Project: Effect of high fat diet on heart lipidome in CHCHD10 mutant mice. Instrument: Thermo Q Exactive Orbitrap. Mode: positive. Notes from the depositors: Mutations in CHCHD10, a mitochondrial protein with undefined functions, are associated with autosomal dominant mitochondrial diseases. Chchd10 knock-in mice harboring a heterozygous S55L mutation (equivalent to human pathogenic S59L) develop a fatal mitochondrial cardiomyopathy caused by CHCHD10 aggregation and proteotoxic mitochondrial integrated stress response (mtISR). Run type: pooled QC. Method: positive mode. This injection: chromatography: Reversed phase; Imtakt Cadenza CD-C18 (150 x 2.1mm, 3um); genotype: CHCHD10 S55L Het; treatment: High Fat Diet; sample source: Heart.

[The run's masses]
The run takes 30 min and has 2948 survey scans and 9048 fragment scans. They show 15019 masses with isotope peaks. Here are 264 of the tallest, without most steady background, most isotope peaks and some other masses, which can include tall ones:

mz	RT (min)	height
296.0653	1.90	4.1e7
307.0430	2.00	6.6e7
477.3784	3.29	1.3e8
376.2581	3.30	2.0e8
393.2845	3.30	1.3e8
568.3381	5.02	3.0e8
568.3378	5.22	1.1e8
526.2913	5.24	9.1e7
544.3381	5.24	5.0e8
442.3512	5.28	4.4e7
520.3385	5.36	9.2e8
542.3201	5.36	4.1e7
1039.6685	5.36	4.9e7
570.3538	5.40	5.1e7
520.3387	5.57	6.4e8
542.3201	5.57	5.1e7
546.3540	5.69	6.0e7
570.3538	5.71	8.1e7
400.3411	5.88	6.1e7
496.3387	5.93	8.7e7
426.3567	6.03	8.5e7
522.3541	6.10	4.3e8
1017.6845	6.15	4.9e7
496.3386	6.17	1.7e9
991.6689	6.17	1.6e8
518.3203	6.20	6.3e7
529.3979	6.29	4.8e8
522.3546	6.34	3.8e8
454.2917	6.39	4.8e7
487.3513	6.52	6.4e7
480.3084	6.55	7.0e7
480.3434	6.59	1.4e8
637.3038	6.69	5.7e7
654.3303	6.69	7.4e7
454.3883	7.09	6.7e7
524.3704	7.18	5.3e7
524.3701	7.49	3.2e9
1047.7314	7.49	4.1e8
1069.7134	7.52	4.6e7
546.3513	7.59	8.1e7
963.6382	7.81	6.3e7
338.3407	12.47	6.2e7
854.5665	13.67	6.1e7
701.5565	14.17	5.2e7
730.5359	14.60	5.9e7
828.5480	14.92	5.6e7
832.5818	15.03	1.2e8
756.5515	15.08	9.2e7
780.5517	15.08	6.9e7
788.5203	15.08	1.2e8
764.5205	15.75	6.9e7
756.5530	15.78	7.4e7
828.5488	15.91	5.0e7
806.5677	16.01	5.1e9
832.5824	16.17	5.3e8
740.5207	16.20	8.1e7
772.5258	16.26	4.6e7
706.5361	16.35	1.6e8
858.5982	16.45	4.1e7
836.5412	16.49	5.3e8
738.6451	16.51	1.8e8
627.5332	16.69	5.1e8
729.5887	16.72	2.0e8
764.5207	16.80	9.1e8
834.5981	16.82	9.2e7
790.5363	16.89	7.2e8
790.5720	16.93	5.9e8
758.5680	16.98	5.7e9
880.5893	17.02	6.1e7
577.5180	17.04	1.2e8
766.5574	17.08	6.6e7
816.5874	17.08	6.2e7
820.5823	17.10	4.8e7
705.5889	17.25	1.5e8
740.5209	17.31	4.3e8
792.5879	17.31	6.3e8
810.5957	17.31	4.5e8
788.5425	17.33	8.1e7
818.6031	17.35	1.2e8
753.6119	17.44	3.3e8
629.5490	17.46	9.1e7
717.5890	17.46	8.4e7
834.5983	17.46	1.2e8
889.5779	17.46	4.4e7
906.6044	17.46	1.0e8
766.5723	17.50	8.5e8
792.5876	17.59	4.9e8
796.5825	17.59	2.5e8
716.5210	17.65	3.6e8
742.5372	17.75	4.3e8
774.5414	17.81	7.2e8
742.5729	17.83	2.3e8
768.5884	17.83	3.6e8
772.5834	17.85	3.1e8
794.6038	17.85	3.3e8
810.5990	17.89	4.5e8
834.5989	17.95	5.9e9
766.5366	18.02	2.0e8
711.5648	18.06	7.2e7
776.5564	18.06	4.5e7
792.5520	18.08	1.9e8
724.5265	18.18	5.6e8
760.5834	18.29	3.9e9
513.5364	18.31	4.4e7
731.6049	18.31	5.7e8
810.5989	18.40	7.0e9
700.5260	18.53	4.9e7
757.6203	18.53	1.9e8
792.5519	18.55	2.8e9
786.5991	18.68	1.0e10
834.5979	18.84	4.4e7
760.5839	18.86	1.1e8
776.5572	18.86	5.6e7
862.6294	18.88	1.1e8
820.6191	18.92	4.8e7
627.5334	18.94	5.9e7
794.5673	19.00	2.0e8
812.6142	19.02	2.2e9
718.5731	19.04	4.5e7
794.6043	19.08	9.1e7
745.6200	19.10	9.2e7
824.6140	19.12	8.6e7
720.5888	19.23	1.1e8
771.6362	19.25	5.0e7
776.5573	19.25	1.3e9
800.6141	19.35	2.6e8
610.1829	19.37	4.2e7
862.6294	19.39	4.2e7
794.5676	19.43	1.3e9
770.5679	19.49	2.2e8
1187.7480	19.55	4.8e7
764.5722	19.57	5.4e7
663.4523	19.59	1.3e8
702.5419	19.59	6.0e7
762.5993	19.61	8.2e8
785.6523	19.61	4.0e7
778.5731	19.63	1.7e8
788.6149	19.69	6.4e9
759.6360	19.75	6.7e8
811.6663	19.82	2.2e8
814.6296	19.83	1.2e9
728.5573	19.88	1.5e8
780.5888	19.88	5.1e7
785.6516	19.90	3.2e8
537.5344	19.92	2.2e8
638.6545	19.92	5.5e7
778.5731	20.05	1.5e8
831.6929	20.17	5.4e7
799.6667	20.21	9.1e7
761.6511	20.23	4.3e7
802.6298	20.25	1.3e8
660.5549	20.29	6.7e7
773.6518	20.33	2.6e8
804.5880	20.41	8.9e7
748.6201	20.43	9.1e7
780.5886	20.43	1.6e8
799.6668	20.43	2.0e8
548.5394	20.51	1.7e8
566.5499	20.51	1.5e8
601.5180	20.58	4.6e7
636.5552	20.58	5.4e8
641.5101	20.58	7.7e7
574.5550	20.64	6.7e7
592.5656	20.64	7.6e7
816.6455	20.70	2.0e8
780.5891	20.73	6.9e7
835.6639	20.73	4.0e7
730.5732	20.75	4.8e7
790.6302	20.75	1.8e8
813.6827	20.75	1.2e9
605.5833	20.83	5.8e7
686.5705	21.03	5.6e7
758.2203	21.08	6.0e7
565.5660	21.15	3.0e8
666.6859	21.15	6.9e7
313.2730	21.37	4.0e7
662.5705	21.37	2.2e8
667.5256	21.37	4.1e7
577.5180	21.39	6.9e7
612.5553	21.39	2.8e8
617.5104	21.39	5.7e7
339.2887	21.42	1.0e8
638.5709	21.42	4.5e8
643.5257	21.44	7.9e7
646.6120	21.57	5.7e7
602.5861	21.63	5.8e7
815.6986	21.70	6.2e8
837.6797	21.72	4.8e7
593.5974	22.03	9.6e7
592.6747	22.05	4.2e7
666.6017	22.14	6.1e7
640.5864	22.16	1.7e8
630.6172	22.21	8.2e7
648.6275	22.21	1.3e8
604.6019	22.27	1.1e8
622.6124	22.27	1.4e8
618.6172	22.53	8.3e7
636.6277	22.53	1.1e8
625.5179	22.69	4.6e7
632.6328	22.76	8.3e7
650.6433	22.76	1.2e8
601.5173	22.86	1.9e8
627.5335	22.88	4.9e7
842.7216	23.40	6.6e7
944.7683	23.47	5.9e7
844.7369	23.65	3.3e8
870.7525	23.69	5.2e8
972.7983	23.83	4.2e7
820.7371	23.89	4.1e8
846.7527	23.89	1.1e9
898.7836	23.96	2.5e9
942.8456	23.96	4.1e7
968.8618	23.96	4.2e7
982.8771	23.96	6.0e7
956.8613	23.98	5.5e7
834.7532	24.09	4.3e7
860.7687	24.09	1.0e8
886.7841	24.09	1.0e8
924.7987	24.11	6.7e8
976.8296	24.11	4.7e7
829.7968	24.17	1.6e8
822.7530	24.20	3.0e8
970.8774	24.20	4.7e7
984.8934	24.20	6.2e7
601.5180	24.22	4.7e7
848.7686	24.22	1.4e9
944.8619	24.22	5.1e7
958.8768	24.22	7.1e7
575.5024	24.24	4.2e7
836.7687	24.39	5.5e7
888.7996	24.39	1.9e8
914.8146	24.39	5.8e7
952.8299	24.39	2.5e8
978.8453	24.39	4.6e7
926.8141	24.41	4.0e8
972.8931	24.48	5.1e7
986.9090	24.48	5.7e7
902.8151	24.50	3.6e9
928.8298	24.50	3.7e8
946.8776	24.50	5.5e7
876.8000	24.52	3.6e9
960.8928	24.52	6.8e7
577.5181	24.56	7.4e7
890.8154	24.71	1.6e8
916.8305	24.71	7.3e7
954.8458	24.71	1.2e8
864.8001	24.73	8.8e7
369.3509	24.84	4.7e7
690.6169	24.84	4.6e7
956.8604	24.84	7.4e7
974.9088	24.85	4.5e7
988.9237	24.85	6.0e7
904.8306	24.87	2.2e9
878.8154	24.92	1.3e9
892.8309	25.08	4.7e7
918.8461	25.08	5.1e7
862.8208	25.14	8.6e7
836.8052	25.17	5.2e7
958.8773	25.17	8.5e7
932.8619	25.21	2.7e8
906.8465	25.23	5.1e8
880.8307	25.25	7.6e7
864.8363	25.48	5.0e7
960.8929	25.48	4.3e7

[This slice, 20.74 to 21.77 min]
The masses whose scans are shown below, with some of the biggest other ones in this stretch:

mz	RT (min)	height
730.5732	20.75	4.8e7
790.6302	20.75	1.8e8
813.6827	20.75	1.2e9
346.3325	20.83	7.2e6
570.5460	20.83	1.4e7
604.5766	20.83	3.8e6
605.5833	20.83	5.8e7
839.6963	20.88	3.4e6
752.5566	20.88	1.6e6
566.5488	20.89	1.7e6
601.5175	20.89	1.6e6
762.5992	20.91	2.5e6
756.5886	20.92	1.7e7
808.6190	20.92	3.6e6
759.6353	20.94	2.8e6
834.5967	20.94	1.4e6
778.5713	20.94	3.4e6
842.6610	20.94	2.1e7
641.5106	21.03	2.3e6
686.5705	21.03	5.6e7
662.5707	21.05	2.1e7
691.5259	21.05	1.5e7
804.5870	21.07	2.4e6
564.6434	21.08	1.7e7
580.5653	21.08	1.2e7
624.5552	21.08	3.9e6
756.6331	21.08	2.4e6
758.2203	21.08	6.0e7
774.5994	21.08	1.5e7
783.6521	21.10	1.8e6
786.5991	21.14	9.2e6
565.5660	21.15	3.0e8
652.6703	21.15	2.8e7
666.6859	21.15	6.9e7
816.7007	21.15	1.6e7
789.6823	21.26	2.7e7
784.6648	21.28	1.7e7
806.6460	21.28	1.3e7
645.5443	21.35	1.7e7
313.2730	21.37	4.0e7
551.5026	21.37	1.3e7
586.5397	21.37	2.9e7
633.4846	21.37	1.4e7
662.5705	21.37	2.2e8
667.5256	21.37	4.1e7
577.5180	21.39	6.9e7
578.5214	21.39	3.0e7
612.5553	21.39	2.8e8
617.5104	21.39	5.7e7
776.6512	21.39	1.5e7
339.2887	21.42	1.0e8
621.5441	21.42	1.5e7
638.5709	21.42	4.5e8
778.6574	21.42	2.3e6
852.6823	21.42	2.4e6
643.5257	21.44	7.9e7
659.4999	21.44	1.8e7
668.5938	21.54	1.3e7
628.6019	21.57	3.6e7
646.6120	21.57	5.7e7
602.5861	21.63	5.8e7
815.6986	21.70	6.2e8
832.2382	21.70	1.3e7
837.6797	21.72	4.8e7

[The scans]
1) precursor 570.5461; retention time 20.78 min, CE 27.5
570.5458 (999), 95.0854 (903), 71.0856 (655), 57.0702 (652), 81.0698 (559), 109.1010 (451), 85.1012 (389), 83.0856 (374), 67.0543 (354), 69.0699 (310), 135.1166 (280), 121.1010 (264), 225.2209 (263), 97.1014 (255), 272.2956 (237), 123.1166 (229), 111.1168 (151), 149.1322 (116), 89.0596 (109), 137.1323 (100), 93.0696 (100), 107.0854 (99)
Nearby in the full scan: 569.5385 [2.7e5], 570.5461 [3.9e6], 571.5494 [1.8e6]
Formula candidates: C35H72NO4+ 0.52. By mass alone: 109.1010 C8H13+, 95.0854 C7H11+, 81.0698 C6H9+, 71.0856 C5H11+, 57.0702 C4H9+.

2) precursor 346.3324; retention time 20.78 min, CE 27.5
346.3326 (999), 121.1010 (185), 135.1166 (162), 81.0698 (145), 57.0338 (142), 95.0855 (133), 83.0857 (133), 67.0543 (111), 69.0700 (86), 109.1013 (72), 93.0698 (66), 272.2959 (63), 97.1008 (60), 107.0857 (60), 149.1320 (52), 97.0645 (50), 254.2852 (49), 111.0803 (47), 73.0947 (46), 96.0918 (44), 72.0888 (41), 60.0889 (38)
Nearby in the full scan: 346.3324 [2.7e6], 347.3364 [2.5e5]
By mass alone: 135.1166 C10H15+, 121.1010 C9H13+, 95.0855 C7H11+, 81.0698 C6H9+, 57.0338 C3H5O+.

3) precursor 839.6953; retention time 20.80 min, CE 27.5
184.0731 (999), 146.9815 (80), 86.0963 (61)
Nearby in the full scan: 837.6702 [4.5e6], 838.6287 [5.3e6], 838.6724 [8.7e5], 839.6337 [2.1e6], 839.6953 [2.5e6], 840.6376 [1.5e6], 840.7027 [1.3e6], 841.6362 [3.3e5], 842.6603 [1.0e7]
Likely the lipid SM 44:3;O2 (C49H95N2O6P, [M+H]+).

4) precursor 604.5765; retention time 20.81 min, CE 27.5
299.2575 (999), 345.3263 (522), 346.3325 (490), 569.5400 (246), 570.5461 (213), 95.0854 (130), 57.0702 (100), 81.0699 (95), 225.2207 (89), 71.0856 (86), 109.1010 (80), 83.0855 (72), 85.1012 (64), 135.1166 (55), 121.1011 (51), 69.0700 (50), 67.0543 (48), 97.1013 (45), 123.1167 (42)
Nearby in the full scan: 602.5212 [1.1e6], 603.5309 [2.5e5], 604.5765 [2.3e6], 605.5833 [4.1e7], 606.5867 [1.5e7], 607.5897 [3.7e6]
Precursor loses H2O + NH3 to 569.5400. By mass alone: 109.1010 C8H13+, 95.0854 C7H11+, 81.0699 C6H9+, 71.0856 C5H11+, 57.0702 C4H9+.

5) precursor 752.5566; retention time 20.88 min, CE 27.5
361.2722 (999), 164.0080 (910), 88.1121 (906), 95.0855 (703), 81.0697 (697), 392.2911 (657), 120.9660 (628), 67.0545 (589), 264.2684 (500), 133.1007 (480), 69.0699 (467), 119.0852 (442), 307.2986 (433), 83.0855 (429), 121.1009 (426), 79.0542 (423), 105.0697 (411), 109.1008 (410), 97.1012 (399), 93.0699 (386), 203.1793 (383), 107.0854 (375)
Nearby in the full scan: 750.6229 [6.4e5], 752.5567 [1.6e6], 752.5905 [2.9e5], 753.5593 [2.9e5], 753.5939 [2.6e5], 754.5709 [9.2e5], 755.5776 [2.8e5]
[M+Na]+ of PE O-36:2, C41H80NO7P. Another ion of the same compound would help confirm this.

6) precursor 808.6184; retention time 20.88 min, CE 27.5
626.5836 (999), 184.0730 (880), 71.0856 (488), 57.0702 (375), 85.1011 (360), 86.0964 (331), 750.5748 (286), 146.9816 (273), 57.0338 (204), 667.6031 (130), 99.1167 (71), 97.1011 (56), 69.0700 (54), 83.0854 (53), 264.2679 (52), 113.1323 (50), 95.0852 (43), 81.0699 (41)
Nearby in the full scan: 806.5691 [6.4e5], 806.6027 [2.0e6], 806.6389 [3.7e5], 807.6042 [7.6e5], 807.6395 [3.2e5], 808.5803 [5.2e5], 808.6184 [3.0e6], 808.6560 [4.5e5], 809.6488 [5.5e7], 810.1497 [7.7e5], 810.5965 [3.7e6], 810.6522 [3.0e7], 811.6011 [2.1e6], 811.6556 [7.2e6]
By mass alone: 86.0964 C5H12N+, 85.1011 C6H13+, 71.0856 C5H11+, 57.0702 C4H9+, 57.0338 C3H5O+.

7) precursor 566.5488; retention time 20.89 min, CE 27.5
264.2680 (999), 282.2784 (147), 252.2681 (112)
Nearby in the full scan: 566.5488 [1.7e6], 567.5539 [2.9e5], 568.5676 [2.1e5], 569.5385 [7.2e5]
The fragments point to ceramide: Cer 18:1;O2/18:0, C36H71NO3, [M+H]+.

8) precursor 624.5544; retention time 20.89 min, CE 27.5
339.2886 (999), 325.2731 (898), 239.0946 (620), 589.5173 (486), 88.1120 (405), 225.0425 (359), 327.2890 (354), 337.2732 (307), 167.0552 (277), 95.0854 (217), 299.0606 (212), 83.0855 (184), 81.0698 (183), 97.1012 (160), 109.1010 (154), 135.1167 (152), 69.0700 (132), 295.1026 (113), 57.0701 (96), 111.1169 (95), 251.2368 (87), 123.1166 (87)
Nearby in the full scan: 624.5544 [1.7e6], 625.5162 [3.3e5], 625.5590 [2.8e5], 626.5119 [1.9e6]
Composition C38H74NO5+; not identified further. Likely class: Glycerolipids.

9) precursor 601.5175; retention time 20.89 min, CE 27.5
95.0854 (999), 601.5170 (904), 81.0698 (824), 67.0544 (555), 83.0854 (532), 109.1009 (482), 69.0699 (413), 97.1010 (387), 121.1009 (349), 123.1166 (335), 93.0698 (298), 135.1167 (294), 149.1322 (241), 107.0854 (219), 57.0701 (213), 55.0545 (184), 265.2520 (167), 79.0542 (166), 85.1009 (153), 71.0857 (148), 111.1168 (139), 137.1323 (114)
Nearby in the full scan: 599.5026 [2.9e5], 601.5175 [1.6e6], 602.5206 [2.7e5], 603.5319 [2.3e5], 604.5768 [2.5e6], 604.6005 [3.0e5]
Composition C39H69O4+; not identified further. Likely class: Glycerolipids.

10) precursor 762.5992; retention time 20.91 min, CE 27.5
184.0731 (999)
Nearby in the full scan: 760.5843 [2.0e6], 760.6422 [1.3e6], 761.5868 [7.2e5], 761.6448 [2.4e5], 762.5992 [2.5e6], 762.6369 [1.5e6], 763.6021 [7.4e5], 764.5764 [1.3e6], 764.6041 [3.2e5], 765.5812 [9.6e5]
PC 34:0, C42H84NO8P, [M+H]+; phosphatidylcholine by its class-specific fragments.

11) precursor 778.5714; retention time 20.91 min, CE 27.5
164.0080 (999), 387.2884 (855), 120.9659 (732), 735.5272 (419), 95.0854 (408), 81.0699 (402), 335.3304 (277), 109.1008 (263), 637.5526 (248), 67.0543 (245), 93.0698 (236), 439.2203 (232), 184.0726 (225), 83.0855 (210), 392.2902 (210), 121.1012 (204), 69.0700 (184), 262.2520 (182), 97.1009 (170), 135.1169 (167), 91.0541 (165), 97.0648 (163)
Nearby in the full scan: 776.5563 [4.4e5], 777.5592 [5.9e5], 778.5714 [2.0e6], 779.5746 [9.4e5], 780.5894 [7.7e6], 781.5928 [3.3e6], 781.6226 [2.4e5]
Composition C43H82NNaO7P+; not identified further. Likely class: Glycerophospholipids. Another ion of the same compound would help confirm this.

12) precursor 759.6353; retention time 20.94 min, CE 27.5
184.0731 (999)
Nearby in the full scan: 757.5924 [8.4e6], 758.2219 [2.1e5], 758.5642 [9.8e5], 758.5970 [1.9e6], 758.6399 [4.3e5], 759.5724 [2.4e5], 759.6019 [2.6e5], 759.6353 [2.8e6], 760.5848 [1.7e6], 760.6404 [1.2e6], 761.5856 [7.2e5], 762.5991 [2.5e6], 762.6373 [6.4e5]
Fragments are those of a sphingomyelin. Mass fits SM 38:1;O2, C43H87N2O6P, as [M+H]+.

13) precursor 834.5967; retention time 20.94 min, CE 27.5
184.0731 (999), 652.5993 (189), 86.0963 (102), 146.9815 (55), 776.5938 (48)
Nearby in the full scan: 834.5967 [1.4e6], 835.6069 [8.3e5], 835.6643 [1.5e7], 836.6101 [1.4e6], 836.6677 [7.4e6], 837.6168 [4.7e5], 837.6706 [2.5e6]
[M+H]+ of PC 40:6, C48H84NO8P.

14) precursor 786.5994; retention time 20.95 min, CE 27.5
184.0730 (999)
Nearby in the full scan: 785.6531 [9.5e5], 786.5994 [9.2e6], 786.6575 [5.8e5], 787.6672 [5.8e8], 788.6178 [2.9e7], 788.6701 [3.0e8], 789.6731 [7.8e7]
Composition C44H85NO8P+; not identified further. Likely class: Glycerophospholipids.

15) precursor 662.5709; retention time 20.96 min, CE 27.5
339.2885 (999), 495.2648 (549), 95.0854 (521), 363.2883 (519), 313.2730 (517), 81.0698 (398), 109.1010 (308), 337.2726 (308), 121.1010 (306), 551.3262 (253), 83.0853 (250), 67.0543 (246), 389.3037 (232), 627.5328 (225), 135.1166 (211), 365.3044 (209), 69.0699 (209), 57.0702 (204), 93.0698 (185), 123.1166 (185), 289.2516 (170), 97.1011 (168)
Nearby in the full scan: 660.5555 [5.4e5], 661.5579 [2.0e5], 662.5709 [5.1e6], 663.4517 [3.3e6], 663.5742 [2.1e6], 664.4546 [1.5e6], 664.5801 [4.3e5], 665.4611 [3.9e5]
Level 3: DG 38:4 | C41H72O5 | [M+NH4]+.

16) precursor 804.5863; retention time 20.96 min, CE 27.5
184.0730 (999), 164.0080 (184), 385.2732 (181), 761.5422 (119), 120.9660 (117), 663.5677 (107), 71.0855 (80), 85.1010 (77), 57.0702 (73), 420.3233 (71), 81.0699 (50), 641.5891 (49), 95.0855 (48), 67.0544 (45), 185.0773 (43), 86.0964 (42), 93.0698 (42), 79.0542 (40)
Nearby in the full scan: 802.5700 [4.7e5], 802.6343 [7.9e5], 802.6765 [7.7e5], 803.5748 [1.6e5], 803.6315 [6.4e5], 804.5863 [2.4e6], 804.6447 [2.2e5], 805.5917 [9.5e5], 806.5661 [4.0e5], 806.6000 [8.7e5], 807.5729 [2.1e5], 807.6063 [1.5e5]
Composition C47H83NO7P+; not identified further. Likely class: Glycerophospholipids.

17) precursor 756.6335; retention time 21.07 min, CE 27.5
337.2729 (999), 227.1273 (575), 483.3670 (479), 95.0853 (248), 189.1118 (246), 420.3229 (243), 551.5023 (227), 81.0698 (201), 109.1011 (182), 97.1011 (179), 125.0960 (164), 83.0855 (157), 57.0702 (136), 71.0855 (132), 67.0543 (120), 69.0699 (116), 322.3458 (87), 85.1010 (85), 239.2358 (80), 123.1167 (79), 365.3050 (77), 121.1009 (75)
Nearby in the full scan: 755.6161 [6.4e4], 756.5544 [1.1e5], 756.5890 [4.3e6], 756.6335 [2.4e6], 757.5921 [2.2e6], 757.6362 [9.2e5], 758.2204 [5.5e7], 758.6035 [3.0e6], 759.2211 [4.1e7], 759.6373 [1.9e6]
Formula candidates: C44H86NO8+ 0.93. Top candidate: [M+H]+ of C44H85NO8. By mass alone: 125.0960 C8H13O+, 109.1011 C8H13+, 97.1011 C7H13+, 95.0853 C7H11+, 81.0698 C6H9+. The spectrum may be mixed.

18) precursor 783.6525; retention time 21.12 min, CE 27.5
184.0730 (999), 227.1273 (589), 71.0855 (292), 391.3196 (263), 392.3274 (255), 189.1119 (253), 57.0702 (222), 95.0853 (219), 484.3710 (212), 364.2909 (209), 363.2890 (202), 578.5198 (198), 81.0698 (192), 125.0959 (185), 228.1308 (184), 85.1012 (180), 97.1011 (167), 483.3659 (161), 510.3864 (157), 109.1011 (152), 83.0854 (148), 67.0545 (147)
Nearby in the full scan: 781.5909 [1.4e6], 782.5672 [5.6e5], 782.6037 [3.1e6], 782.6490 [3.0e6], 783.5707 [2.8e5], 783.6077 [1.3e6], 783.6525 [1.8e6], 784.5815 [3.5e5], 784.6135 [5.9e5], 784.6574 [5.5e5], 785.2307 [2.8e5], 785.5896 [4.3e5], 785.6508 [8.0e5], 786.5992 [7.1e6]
By mass alone: 125.0959 C8H13O+, 95.0853 C7H11+, 81.0698 C6H9+, 71.0855 C5H11+, 57.0702 C4H9+.

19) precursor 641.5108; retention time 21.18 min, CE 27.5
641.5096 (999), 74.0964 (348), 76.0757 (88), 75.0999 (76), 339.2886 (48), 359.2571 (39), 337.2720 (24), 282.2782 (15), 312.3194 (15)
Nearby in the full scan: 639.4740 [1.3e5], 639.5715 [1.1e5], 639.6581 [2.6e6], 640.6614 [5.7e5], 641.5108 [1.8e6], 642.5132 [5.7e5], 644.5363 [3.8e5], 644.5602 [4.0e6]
Best ion formula, uncertain: C39H70NaO5+. A better scan would help confirm this.

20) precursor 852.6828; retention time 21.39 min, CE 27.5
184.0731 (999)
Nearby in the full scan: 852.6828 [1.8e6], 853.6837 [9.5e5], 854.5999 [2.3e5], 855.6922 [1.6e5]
Likely the lipid PC O-42:4 (C50H94NO7P, [M+H]+).

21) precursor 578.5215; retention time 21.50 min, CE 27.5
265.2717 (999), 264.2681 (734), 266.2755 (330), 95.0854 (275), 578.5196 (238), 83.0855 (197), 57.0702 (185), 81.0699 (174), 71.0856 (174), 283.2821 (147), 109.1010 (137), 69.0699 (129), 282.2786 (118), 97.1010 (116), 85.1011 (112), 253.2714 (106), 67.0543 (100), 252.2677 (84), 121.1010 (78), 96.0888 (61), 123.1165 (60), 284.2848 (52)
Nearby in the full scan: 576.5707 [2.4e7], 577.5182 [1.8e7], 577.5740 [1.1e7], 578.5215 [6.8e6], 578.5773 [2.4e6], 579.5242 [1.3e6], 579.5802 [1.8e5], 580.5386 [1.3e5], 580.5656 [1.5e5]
Composition C37H69O4+; not identified further. What was isolated is the M+1 isotope of that ion.

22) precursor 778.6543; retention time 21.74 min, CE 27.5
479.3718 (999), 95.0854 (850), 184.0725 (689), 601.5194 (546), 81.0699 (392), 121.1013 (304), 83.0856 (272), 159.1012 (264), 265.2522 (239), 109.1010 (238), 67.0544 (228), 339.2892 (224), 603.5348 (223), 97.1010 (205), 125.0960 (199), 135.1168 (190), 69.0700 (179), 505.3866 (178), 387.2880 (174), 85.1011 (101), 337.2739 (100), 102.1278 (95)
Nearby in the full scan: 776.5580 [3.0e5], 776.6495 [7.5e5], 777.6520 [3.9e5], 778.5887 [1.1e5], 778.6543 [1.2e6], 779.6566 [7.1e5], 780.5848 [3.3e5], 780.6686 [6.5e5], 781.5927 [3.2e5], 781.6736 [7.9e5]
By mass alone: 159.1012 C8H15O3+, 121.1013 C9H13+, 95.0854 C7H11+, 83.0856 C6H11+, 81.0699 C6H9+.

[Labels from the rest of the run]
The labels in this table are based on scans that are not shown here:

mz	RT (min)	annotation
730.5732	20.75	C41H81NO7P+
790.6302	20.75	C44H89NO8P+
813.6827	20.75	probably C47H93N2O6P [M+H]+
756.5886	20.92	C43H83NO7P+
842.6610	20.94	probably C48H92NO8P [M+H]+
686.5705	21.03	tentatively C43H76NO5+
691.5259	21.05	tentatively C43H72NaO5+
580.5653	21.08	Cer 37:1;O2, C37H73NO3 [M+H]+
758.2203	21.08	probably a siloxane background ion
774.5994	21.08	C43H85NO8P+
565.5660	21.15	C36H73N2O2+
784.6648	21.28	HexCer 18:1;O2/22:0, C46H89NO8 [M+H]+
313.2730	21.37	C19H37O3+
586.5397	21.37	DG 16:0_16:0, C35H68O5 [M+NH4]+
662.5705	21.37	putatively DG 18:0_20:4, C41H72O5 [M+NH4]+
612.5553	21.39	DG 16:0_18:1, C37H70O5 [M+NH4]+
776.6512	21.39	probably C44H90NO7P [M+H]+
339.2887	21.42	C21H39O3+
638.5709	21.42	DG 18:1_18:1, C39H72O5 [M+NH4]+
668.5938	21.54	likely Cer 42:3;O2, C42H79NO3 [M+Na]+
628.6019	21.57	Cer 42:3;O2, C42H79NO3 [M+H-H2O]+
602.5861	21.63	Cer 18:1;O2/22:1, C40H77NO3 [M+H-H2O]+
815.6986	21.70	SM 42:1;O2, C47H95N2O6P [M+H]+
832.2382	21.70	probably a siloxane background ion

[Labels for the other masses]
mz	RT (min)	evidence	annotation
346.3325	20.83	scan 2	unassigned
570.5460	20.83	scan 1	unassigned
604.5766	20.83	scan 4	unassigned
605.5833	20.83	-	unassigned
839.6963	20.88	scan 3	likely SM 44:3;O2, C49H95N2O6P [M+H]+
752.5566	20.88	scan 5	likely PE O-36:2, C41H80NO7P [M+Na]+
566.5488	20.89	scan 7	Cer 18:1;O2/18:0, C36H71NO3 [M+H]+
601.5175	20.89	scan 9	C39H69O4+
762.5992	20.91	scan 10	PC 34:0, C42H84NO8P [M+H]+
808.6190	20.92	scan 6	unassigned
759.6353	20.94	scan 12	SM 38:1;O2, C43H87N2O6P [M+H]+
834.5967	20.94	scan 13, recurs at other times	PC 40:6, C48H84NO8P [M+H]+ (perhaps background, or a peak's tail)
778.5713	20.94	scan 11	probably C43H82NNaO7P+
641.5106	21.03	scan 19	tentatively C39H70NaO5+
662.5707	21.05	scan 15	DG 38:4, C41H72O5 [M+NH4]+
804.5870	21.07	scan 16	C47H83NO7P+
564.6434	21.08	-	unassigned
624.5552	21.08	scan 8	C38H74NO5+
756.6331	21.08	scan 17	unassigned
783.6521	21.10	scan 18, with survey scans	probably an isotope peak of 782.6490
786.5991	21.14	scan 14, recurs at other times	C44H85NO8P+ (perhaps background, or a peak's tail)
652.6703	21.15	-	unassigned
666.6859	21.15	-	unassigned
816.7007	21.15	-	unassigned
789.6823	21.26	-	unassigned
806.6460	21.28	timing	probably [M+Na]+ of the molecule that gives 784.6648 (HexCer 18:1;O2/22:0)
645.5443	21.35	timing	probably [M+H]+ of the molecule that gives 662.5705 (putatively DG 18:0_20:4)
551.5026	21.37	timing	probably [M+H-H2O]+ of the molecule that gives 586.5397 (DG 16:0_16:0)
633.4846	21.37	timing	probably [M+K]+ of the molecule that gives 612.5553 (DG 16:0_18:1)
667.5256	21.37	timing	probably [M+Na]+ of the molecule that gives 662.5705 (putatively DG 18:0_20:4)
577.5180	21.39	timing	probably [M+H-H2O]+ of the molecule that gives 612.5553 (DG 16:0_18:1)
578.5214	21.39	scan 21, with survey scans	probably an isotope peak of 577.5180
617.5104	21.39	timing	probably [M+Na]+ of the molecule that gives 612.5553 (DG 16:0_18:1)
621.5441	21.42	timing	probably [M+H]+ of the molecule that gives 638.5709 (DG 18:1_18:1)
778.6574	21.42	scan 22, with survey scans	probably an isotope peak of 776.6512
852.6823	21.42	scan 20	likely PC O-42:4, C50H94NO7P [M+H]+
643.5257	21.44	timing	probably [M+Na]+ of the molecule that gives 638.5709 (DG 18:1_18:1)
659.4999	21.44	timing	probably [M+K]+ of the molecule that gives 638.5709 (DG 18:1_18:1)
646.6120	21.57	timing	probably [M+H]+ of the molecule that gives 668.5938 (likely Cer 42:3;O2)
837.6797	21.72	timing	probably [M+Na]+ of the molecule that gives 815.6986 (SM 42:1;O2)

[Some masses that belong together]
- At 21.28 min, 2 masses probably come from one molecule, HexCer 18:1;O2/22:0 (C46H89NO8): 784.6648 [M+H]+ and 806.6460 [M+Na]+.
- At 21.37 min, 3 masses probably come from one molecule, putatively DG 18:0_20:4 (C41H72O5): 662.5705 [M+NH4]+, 645.5443 [M+H]+ and 667.5256 [M+Na]+.
- At 21.37 min, 2 masses probably come from one molecule, DG 16:0_16:0 (C35H68O5): 586.5397 [M+NH4]+ and 551.5026 [M+H-H2O]+.
- At 21.39 min, 4 masses probably come from one molecule, DG 16:0_18:1 (C37H70O5): 612.5553 [M+NH4]+, 617.5104 [M+Na]+, 633.4846 [M+K]+ and 577.5180 [M+H-H2O]+.
- At 21.42 min, 4 masses probably come from one molecule, DG 18:1_18:1 (C39H72O5): 638.5709 [M+NH4]+, 621.5441 [M+H]+, 643.5257 [M+Na]+ and 659.4999 [M+K]+.
- At 21.54 min, 2 masses probably come from one molecule, likely Cer 42:3;O2 (C42H79NO3): 668.5938 [M+Na]+ and 646.6120 [M+H]+.
- At 21.70 min, 2 masses probably come from one molecule, SM 42:1;O2 (C47H95N2O6P): 815.6986 [M+H]+ and 837.6797 [M+Na]+.